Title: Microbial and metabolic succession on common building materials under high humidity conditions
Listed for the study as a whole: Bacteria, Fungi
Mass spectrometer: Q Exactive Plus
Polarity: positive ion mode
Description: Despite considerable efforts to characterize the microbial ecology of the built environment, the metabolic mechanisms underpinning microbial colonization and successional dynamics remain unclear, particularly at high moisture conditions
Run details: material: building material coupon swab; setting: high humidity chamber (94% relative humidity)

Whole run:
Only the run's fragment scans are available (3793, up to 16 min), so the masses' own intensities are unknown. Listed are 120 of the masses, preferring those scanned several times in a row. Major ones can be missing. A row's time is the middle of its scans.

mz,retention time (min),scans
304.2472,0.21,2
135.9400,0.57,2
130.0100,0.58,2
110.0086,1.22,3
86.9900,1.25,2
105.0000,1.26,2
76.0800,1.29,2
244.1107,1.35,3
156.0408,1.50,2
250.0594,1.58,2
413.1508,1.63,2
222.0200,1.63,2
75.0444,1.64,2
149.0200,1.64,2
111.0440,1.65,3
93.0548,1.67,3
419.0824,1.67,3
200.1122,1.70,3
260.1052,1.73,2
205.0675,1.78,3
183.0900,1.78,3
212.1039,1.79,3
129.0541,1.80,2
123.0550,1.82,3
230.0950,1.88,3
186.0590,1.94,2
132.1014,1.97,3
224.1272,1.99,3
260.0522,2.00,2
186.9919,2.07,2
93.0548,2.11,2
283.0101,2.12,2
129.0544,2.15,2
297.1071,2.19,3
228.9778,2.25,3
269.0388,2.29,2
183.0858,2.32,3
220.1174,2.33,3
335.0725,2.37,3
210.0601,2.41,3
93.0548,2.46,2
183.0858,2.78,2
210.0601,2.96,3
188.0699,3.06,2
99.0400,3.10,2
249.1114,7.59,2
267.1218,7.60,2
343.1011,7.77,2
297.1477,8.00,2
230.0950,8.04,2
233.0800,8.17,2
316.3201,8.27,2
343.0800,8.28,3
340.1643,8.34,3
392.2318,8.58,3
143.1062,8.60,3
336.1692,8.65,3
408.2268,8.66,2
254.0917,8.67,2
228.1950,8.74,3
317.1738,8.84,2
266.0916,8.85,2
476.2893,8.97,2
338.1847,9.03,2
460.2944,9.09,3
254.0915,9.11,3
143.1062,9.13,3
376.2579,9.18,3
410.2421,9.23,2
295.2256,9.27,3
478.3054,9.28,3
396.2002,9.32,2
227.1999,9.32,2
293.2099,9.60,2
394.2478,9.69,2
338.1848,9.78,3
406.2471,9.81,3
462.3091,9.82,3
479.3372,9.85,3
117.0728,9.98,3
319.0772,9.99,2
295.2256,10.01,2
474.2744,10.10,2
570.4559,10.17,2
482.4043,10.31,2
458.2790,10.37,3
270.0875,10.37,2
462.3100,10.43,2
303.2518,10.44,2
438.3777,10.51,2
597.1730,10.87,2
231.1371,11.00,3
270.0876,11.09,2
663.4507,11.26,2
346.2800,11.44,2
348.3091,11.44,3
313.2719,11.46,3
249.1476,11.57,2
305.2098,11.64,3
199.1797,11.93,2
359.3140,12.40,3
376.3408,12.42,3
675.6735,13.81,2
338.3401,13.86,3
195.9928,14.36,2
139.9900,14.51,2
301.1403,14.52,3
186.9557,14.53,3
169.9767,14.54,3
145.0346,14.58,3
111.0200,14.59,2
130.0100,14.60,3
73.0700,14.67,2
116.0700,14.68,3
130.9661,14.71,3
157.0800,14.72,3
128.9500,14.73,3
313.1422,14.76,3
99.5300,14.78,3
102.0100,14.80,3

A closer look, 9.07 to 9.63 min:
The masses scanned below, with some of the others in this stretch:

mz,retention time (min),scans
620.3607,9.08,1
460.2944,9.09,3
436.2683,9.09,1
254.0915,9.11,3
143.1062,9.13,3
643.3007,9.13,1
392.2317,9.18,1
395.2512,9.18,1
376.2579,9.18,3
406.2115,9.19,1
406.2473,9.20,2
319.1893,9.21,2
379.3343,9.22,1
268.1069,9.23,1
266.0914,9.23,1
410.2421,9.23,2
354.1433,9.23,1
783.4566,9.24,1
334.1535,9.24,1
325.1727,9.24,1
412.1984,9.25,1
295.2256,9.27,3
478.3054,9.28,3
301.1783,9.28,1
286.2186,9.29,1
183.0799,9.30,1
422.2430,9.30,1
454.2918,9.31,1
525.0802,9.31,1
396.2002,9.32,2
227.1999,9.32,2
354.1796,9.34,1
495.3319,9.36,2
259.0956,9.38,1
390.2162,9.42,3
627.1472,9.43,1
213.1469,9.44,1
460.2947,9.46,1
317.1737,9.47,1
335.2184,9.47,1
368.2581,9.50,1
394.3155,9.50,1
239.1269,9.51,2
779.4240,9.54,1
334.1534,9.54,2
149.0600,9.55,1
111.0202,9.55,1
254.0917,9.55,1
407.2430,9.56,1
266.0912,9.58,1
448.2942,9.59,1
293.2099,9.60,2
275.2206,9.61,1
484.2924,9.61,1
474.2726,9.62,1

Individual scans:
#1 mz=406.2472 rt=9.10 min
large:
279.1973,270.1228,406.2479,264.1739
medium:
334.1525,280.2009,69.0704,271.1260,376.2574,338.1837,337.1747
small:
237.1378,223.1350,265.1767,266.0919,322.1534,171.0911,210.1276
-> Composition C25H32N3O2+; not identified further. Confidence 1.00. Class: Carboxylic acids and derivatives. Possibly formed in the source.
Peaks: 406.2479 C25H32N3O2+ precursor; 322.1534 C19H20N3O2+ (loss of C6H12); 279.1973 C20H25N+•; 270.1228 C15H16N3O2+ (loss of C10H16); 266.0919 C15H12N3O2+ (loss of C10H20); 264.1739 C19H22N+ (loss of C6H10N2O2); 237.1378 C16H17N2+ (loss of C9H15NO2); 210.1276 C15H16N+ (loss of C10H16N2O2); 171.0911 C11H11N2+; 69.0704 C5H9+

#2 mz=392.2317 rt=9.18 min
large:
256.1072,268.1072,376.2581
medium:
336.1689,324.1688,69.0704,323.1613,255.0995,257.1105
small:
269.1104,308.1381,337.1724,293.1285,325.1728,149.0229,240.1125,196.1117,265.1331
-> Ion C24H30N3O2+, likely [M+H]+ of C24H29N3O2; structure open. Confidence 0.99. Class: Carboxylic acids and derivatives.
Ranked candidates for C24H29N3O2 [M+H]+: 0.10 isoechinulin A, C=CC(C)(C)c1[nH]c2ccc(CC=C(C)C)cc2c1C=C1NC(=O)C(C)NC1=O; 0.04 Neoechinulin D, C=CC(C)(C)c1[nH]c2cc(CC=C(C)C)ccc2c1C=C1N=C(O)C(C)N=C1O; 0.86 other
Peaks: 336.1689 C20H22N3O2+ (loss of C4H8); 324.1688 C19H22N3O2+ (loss of C5H8); 323.1613 C19H21N3O2+•; 308.1381 C18H18N3O2+ (loss of C6H12); 293.1285 C18H17N2O2+ (loss of C6H13N); 268.1072 C15H14N3O2+ (loss of C9H16); 256.1072 C14H14N3O2+ (loss of C10H16); 255.0995 C14H13N3O2+•; 69.0704 C5H9+

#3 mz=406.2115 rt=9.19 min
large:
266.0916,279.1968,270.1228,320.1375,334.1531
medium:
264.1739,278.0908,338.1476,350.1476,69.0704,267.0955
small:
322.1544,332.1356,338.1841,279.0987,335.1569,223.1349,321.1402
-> Ion C24H28N3O3+, likely [M+H]+ of C24H27N3O3; structure open. Confidence 0.97.
Ranked candidates for C24H27N3O3 [M+H]+: 0.08 C=CC(C)(C)c1[nH]c2ccc(CC3OC3(C)C)cc2c1C=c1[nH]c(=O)c(=C)[nH]c1=O; 0.04 C=CC(C)(C)c1[nH]c2ccc(CC(O)C(=C)C)cc2c1C=c1[nH]c(=O)c(=C)[nH]c1=O (in silico); 0.88 other
Peaks: 338.1841 C20H24N3O2+ (loss of C4H4O); 334.1531 C20H20N3O2+ (loss of C4H8O); 322.1544 C19H20N3O2+ (loss of C5H8O); 320.1375 C19H18N3O2+ (loss of C5H10O); 279.1968 C20H25N+•; 278.0908 C16H12N3O2+ (loss of C8H16O); 270.1228 C15H16N3O2+ (loss of C9H12O); 266.0916 C15H12N3O2+ (loss of C9H16O); 264.1739 C19H22N+ (loss of C5H6N2O3); 69.0704 C5H9+

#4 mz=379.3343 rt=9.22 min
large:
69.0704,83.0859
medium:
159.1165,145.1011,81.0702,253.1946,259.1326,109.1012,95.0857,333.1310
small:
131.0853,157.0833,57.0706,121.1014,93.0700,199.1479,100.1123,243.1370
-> Composition C28H43+; not identified further. Confidence 1.00. Class: Steroids and steroid derivatives.
Ranked candidates: 0.26 Ergosterol, CC(C)C(C)C=CC(C)C1CCC2C3=CC=C4CC(O)CCC4(C)C3CCC21C as [M+H-H2O]+; 0.08 CC(C)C(C)C=CC(C)C1CCC2C3C(O)C=C4CC(O)CCC4(C)C3CCC12C as [M+H-2H2O]+; 0.04 CC1=C(C=CC2=CCCC3(C)C2CCC3C(C)C=CC(C)C(C)C)CC(O)CC1 as [M+H-H2O]+; 0.03 ergosta-7,22-diene-3beta,6beta-diol, CC(C)C(C)C=CC(C)C1CCC2C3=CC(O)C4CC(O)CCC4(C)C3CCC21C as [M+H-2H2O]+; 0.59 other
Peaks: 253.1946 C19H25+ (loss of C9H18); 199.1479 C15H19+ (loss of C13H24); 159.1165 C12H15+; 145.1011 C11H13+; 131.0853 C10H11+; 121.1014 C9H13+; 109.1012 C8H13+; 95.0857 C7H11+; 93.0700 C7H9+; 83.0859 C6H11+; 81.0702 C6H9+; 69.0704 C5H9+; 57.0706 C4H9+

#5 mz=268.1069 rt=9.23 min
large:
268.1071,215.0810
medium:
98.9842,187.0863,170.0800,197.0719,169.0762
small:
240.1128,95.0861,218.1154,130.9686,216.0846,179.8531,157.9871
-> Neutral losses: CO to 240.1128. Fragments with one fitting formula: 95.0861 C7H11+. No formula scored well. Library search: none.

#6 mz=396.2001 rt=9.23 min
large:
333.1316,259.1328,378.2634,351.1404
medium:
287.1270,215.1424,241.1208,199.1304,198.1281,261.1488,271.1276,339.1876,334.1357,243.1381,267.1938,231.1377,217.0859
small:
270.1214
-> Composition C20H30NO7+; not identified further. Confidence 0.97.
Peaks: 333.1316 C18H21O6+; 287.1270 C17H19O4+; 267.1938 C16H27O3+ (loss of C4H3NO4); 261.1488 C16H21O3+ (loss of C4H9NO4); 259.1328 C16H19O3+ (loss of C4H11NO4); 243.1381 C16H19O2+ (loss of C4H11NO5); 231.1377 C15H19O2+ (loss of C5H11NO5); 217.0859 C13H13O3+ (loss of C7H17NO4); 215.1424 C15H19O+ (loss of C5H11NO6); 198.1281 C14H16N+ (loss of C6H14O7)

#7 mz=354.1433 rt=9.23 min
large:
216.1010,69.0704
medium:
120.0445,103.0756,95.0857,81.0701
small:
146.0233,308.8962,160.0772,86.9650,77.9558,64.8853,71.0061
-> Ion formula probably C19H20N3O4+. Confidence 0.58.
Peaks: 216.1010 C13H14NO2+ (loss of C6H6N2O2); 120.0445 C7H6NO+; 103.0756 C5H11O2+; 95.0857 C7H11+; 81.0701 C6H9+; 69.0704 C5H9+

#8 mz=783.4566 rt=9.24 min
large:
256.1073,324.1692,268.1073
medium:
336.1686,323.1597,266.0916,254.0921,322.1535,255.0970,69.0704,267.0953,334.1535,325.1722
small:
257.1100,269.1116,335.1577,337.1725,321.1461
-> Elutes with scan 2, and together they fit one molecule, C24H29N3O2, as [M+H]+ there and [2M+H]+ here. So this ion is probably C48H59N6O4+.
Ranked candidates for C24H29N3O2 [2M+H]+: 0.18 Neoechinulin D, C=CC(C)(C)c1[nH]c2cc(CC=C(C)C)ccc2c1C=C1N=C(O)C(C)N=C1O; 0.14 isoechinulin A, C=CC(C)(C)c1[nH]c2ccc(CC=C(C)C)cc2c1C=C1NC(=O)C(C)NC1=O; 0.03 variecolorin G, C=CC(C)(C)c1[nH]c2c(CC=C(C)C)cccc2c1C=C1N=C(O)C(C)N=C1O; 0.65 other
Peaks: 323.1597 C17H19N6O+; 321.1461 C17H17N6O+; 268.1073 C15H14N3O2+; 266.0916 C15H12N3O2+; 256.1073 C14H14N3O2+; 255.0970 C9H13N5O4+•; 254.0921 C14H12N3O2+; 69.0704 C5H9+

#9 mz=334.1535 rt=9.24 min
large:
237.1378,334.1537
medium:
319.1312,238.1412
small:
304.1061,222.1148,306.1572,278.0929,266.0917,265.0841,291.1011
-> Composition C20H20N3O2+; not identified further. Possibly formed in the source. Confidence 0.97.
Peaks: 334.1537 C20H20N3O2+ precursor; 319.1312 C19H17N3O2+•; 278.0929 C16H12N3O2+ (loss of C4H8); 266.0917 C15H12N3O2+ (loss of C5H8); 237.1378 C16H17N2+ (loss of C4H3NO2)

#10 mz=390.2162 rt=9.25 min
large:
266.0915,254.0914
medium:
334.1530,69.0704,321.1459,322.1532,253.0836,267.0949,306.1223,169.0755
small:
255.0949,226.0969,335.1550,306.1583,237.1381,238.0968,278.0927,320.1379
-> Ion C24H28N3O2+, likely [M+H]+ of C24H27N3O2; structure open. Confidence 1.00. Class: Indoles and derivatives.
Ranked candidates for C24H27N3O2 [M+H]+: 0.12 C=CC(C)(C)c1[nH]c2c(CC=C(C)C)cccc2c1C=c1nc(O)c(=C)[nH]c1=O; 0.10 C=CC(C)(C)c1[nH]c2cc(CC=C(C)C)ccc2c1C=c1nc(O)c(=C)nc1O; 0.07 C=CC(C)(C)c1[nH]c2ccc(CC=C(C)C)cc2c1C=c1nc(O)c(=C)[nH]c1=O; 0.71 other
Peaks: 334.1530 C20H20N3O2+ (loss of C4H8); 322.1532 C19H20N3O2+ (loss of C5H8); 321.1459 C19H19N3O2+•; 320.1379 C19H18N3O2+ (loss of C5H10); 306.1583 C19H20N3O+ (loss of C5H8O); 306.1223 C18H16N3O2+ (loss of C6H12); 278.0927 C16H12N3O2+ (loss of C8H16); 266.0915 C15H12N3O2+ (loss of C9H16); 254.0914 C14H12N3O2+ (loss of C10H16); 253.0836 C14H11N3O2+•; 238.0968 C14H12N3O+ (loss of C10H16O); 237.1381 C16H17N2+ (loss of C8H11NO2); 226.0969 C13H12N3O+ (loss of C11H16O); 169.0755 C11H9N2+; 69.0704 C5H9+

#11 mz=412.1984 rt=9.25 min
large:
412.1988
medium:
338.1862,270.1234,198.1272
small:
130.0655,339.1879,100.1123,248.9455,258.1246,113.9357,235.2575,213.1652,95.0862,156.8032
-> Ion C24H27N3NaO2+, likely [M+Na]+ of C24H27N3O2; structure open. This ion alone may not settle the call. Confidence 0.93.
Peaks: 412.1988 C24H27N3NaO2+ precursor; 270.1234 C15H16N3O2+ (loss of C9H11Na); 198.1272 C14H16N+; 130.0655 C9H8N+; 100.1123 C6H14N+; 95.0862 C7H11+

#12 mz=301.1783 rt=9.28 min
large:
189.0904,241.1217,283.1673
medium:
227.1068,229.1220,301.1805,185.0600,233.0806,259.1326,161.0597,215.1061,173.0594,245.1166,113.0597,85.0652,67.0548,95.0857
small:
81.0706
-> Composition C19H25O3+; not identified further. Confidence 1.00.
Peaks: 301.1805 C19H25O3+ precursor; 259.1326 C16H19O3+ (loss of C3H6); 245.1166 C15H17O3+ (loss of C4H8); 241.1217 C16H17O2+ (loss of C3H8O); 229.1220 C15H17O2+ (loss of C4H8O); 227.1068 C15H15O2+ (loss of C4H10O); 215.1061 C14H15O2+ (loss of C5H10O); 189.0904 C12H13O2+ (loss of C7H12O); 185.0600 C12H9O2+ (loss of C7H16O); 173.0594 C11H9O2+ (loss of C8H16O); 161.0597 C10H9O2+ (loss of C9H16O); 113.0597 C6H9O2+ (loss of C13H16O); 95.0857 C7H11+; 85.0652 C5H9O+; 81.0706 C6H9+; 67.0548 C5H7+

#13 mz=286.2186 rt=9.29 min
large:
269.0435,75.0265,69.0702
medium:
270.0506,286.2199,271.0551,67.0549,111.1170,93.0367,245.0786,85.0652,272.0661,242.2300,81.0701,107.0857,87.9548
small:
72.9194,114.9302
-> Ion formula probably C16H32NOS+. Confidence 0.51.
Peaks: 286.2199 C16H32NOS+ precursor; 111.1170 C8H15+ (loss of C8H17NOS); 107.0857 C8H11+; 93.0367 C3H9OS+ (loss of C13H23N); 85.0652 C5H9O+; 81.0701 C6H9+; 75.0265 C3H7S+; 69.0702 C5H9+; 67.0549 C5H7+

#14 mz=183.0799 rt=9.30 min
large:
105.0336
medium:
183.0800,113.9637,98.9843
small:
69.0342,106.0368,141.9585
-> [M+H]+ of C13H10O, probably Benzophenone, O=C(c1ccccc1)c1ccccc1. Confidence 0.80.
Ranked candidates for C13H10O [M+H]+: 0.80 Benzophenone, O=C(c1ccccc1)c1ccccc1; 0.04 1-phenylhepta-3,5-diyn-1-one, CC#CC#CCC(=O)c1ccccc1; 0.16 other
Peaks: 183.0800 C13H11O+ precursor; 105.0336 C7H5O+ benzoyl; 69.0342 C4H5O+ (loss of C9H6)

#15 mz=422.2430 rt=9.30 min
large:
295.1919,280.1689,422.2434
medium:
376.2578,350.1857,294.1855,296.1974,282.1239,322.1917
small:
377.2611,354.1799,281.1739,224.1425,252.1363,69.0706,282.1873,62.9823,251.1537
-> Ion formula probably C23H37NO4P+. Possibly formed in the source. Confidence 0.58.
Peaks: 422.2434 C23H37NO4P+ precursor; 350.1857 C19H29NO3P+ (loss of C4H8O); 294.1855 C20H24NO+; 282.1239 C14H21NO3P+ (loss of C9H16O); 252.1363 C10H23NO4P+ (loss of C13H14); 224.1425 C16H18N+; 69.0706 C5H9+

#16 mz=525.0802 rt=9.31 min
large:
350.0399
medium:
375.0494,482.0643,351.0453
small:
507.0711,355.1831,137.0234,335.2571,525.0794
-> Tentative formulas, best first: C29H17O10+, score 0.87. If right, neutral C29H16O10, [M+H]+. Under C29H17O10+: fragments: 507.0711 C29H15O9+, 375.0494 C21H11O7+. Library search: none.

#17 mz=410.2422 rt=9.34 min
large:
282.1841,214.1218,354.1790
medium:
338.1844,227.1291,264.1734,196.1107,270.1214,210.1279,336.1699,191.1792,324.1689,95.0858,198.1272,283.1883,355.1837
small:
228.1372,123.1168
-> Ion C24H32N3O3+, likely [M+H]+ of C24H31N3O3; structure open. Confidence 0.95.
Peaks: 354.1790 C20H24N3O3+ (loss of C4H8); 338.1844 C20H24N3O2+ (loss of C4H8O); 336.1699 C20H22N3O2+ (loss of C4H10O); 324.1689 C19H22N3O2+ (loss of C5H10O); 282.1841 C19H24NO+ (loss of C5H8N2O2); 264.1734 C19H22N+ (loss of C5H10N2O3); 228.1372 C15H18NO+ (loss of C9H14N2O2); 227.1291 C15H17NO+•; 214.1218 C14H16NO+ (loss of C10H16N2O2); 210.1279 C15H16N+; 198.1272 C14H16N+; 191.1792 C14H23+; 123.1168 C9H15+; 95.0858 C7H11+

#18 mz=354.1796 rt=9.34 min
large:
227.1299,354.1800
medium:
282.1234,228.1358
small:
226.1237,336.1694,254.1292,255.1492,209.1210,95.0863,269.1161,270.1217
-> Ion formula probably C20H24N3O3+. Confidence 0.51.
Peaks: 354.1800 C20H24N3O3+ precursor; 336.1694 C20H22N3O2+ (loss of H2O); 282.1234 C16H16N3O2+ (loss of C4H8O); 255.1492 C16H19N2O+ (loss of C4H5NO2); 254.1292 C15H16N3O+ (loss of C5H8O2); 227.1299 C15H17NO+•; 95.0863 C7H11+

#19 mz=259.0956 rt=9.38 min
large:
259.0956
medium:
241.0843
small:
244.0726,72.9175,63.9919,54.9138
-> Ion formula probably C15H15O4+.

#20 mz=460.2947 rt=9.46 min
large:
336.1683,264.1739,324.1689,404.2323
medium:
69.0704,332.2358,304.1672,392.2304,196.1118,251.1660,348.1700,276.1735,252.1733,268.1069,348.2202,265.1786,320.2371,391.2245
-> Ion C29H38N3O2+, likely [M+H]+ of C29H37N3O2; structure open. Confidence 0.99.
Ranked candidates for C29H37N3O2 [M+H]+: 0.14 Cristatin A, C=CC(C)(C)c1[nH]c2c(CC=C(C)C)c(CC=C(C)C)ccc2c1C=C1NC(=O)C(C)NC1=O; 0.10 C=CC(C)(C)c1[nH]c2c(C=CC(=C)C)cc(CC=C(C)C)cc2c1CC1N=C(O)C(C)N=C1O (in silico); 0.76 other
Peaks: 404.2323 C25H30N3O2+ (loss of C4H8); 391.2245 C24H29N3O2+•; 348.2202 C23H28N2O+•; 348.1700 C21H22N3O2+ (loss of C8H16); 332.2358 C24H30N+ (loss of C5H8N2O2); 324.1689 C19H22N3O2+ (loss of C10H16); 320.2371 C23H30N+ (loss of C6H8N2O2); 276.1735 C20H22N+ (loss of C9H16N2O2); 268.1069 C15H14N3O2+ (loss of C14H24); 264.1739 C19H22N+ (loss of C10H16N2O2); 252.1733 C18H22N+; 251.1660 C18H21N+•; 196.1118 C14H14N+; 69.0704 C5H9+

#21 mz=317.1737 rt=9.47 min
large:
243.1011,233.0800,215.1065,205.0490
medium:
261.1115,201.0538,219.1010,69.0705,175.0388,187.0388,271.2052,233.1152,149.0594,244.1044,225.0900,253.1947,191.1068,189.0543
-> Ion C19H25O4+, likely [M+H]+ of C19H24O4; structure open. Confidence 0.85.
Peaks: 261.1115 C15H17O4+ (loss of C4H8); 243.1011 C15H15O3+ (loss of C4H10O); 233.0800 C13H13O4+ (loss of C6H12); 219.1010 C13H15O3+ (loss of C6H10O); 215.1065 C14H15O2+ (loss of C5H10O2); 205.0490 C11H9O4+ (loss of C8H16); 201.0538 C12H9O3+ (loss of C7H16O); 191.1068 C12H15O2+ (loss of C7H10O2); 189.0543 C11H9O3+ (loss of C8H16O); 187.0388 C11H7O3+ (loss of C8H18O); 175.0388 C10H7O3+ (loss of C9H18O); 149.0594 C9H9O2+ (loss of C10H16O2); 69.0705 C5H9+

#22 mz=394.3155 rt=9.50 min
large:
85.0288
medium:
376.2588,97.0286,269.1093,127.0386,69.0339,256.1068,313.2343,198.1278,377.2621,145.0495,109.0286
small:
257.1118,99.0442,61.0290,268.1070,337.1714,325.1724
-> Ion C20H44NO6+, likely [M+NH4]+ of C20H40O6; structure open. Confidence 0.93.
Ranked candidates for C20H40O6 [M+NH4]+: 0.44 2-(hydroxymethyl)-6-tetradecoxyoxane-3,4,5-triol, CCCCCCCCCCCCCCOC1OC(CO)C(O)C(O)C1O; 0.09 6-(hydroxymethyl)-3-tetradecoxyoxane-2,4,5-triol, CCCCCCCCCCCCCCOC1C(O)OC(CO)C(O)C1O; 0.06 2-[(1R)-1,2-dihydroxyethyl]-5-tetradecoxyoxolane-3,4-diol, CCCCCCCCCCCCCCOC1OC(C(O)CO)C(O)C1O; 0.06 6-(hydroxymethyl)-4-tetradecoxyoxane-2,3,5-triol, CCCCCCCCCCCCCCOC1C(O)C(O)OC(CO)C1O; 0.05 2-(hydroxymethyl)-2-tetradecoxyoxane-3,4,5-triol, CCCCCCCCCCCCCCOC1(CO)OCC(O)C(O)C1O; 0.30 other
Peaks: 145.0495 C6H9O4+; 127.0386 C6H7O3+; 109.0286 C6H5O2+; 99.0442 C5H7O2+; 97.0286 C5H5O2+; 85.0288 C4H5O2+; 69.0339 C4H5O+; 61.0290 C2H5O2+

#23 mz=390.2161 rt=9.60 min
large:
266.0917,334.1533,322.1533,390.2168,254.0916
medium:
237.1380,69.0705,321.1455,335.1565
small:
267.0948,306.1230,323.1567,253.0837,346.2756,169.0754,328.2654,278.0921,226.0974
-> Ion C24H28N3O2+, likely [M+H]+ of C24H27N3O2; structure open. Confidence 1.00. Class: Indoles and derivatives.
Ranked candidates for C24H27N3O2 [M+H]+: 0.12 C=CC(C)(C)c1[nH]c2c(CC=C(C)C)cccc2c1C=c1nc(O)c(=C)[nH]c1=O; 0.10 C=CC(C)(C)c1[nH]c2cc(CC=C(C)C)ccc2c1C=c1nc(O)c(=C)nc1O; 0.07 C=CC(C)(C)c1[nH]c2ccc(CC=C(C)C)cc2c1C=c1nc(O)c(=C)[nH]c1=O; 0.71 other
Peaks: 390.2168 C24H28N3O2+ precursor; 334.1533 C20H20N3O2+ (loss of C4H8); 322.1533 C19H20N3O2+ (loss of C5H8); 321.1455 C19H19N3O2+•; 306.1230 C18H16N3O2+ (loss of C6H12); 278.0921 C16H12N3O2+ (loss of C8H16); 266.0917 C15H12N3O2+ (loss of C9H16); 254.0916 C14H12N3O2+ (loss of C10H16); 237.1380 C16H17N2+ (loss of C8H11NO2); 226.0974 C13H12N3O+ (loss of C11H16O); 169.0754 C11H9N2+; 69.0705 C5H9+

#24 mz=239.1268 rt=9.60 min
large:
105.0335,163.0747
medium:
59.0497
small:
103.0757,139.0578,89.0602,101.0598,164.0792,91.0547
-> Ion C13H19O4+, likely [M+H]+ of C13H18O4; structure open. Confidence 0.99.
Ranked candidates for C13H18O4 [M+H]+: 0.14 2-[2-(2-methoxyethoxy)ethoxy]-1-phenylethanone, COCCOCCOCC(=O)c1ccccc1; 0.09 1-(2-hydroxypropoxy)propan-2-yl benzoate, CC(O)COCC(C)OC(=O)c1ccccc1; 0.77 other
Peaks: 163.0747 C10H11O2+ (loss of C3H8O2); 105.0335 C7H5O+ (loss of C6H14O3); 103.0757 C5H11O2+ (loss of C8H8O2); 101.0598 C5H9O2+ (loss of C8H10O2); 91.0547 C7H7+ (loss of C6H12O4); 89.0602 C4H9O2+ (loss of C9H10O2); 59.0497 C3H7O+ (loss of C10H12O3)

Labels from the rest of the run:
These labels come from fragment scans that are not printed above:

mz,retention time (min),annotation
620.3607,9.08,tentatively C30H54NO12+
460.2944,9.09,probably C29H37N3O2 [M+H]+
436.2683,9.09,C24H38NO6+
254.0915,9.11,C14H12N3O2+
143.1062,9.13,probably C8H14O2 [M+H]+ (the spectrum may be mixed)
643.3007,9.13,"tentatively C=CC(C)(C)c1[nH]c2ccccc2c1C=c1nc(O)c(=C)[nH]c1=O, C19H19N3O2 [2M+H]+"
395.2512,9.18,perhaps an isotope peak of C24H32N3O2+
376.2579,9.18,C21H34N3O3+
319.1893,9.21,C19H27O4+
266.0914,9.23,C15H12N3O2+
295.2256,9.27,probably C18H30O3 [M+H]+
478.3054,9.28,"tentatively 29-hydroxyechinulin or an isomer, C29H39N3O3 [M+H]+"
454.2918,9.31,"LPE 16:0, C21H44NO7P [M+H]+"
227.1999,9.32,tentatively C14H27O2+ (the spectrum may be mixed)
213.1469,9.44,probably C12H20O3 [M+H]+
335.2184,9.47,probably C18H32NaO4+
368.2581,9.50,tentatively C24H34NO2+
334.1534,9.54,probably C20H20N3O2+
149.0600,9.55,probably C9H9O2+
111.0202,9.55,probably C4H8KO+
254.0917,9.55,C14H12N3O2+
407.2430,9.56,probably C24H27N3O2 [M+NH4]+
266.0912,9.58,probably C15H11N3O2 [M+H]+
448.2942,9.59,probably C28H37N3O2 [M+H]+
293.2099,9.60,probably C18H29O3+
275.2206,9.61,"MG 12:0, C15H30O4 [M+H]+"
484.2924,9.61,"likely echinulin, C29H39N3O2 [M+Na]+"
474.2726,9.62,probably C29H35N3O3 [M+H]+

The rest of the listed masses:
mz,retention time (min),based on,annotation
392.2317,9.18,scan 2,probably C24H29N3O2 [M+H]+
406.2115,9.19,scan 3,probably C24H27N3O3 [M+H]+
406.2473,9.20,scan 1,C25H32N3O2+
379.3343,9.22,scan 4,C28H43+
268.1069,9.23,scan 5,unknown
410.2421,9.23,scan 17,probably C24H31N3O3 [M+H]+
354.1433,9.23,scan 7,tentatively C19H20N3O4+
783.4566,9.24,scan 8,C48H59N6O4+
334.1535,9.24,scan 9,probably C20H20N3O2+
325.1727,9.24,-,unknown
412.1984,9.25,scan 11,probably C24H27N3O2 [M+Na]+
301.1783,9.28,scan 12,C19H25O3+
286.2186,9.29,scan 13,tentatively C16H32NOS+
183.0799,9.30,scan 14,"likely Benzophenone, C13H10O [M+H]+, usually a lab contaminant"
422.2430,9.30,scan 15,tentatively C23H37NO4P+
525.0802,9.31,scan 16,unknown
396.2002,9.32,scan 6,C20H30NO7+
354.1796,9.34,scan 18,tentatively C20H24N3O3+
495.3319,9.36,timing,probably [M+NH4]+ of the molecule that gives 478.3054 (tentatively 29-hydroxyechinulin or an isomer)
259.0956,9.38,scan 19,tentatively C15H15O4+
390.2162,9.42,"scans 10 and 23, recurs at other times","probably C24H27N3O2 [M+H]+ (perhaps background, or a peak's tail)"
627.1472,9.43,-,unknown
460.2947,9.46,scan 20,probably C29H37N3O2 [M+H]+
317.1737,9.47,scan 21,probably C19H24O4 [M+H]+
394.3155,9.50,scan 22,probably C20H40O6 [M+NH4]+
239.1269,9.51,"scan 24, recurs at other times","probably C13H18O4 [M+H]+ (perhaps background, or a peak's tail)"
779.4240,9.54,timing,probably [2M+H]+ of the molecule that gives 407.2430 (C24H27N3O2)

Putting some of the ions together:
- At 9.28 min, 2 masses probably come from one molecule, tentatively 29-hydroxyechinulin or an isomer (C29H39N3O3): 478.3054 [M+H]+ and 495.3319 [M+NH4]+.
- At 9.56 min, 2 masses probably come from one molecule, C24H27N3O2: 407.2430 [M+NH4]+ and 779.4240 [2M+H]+.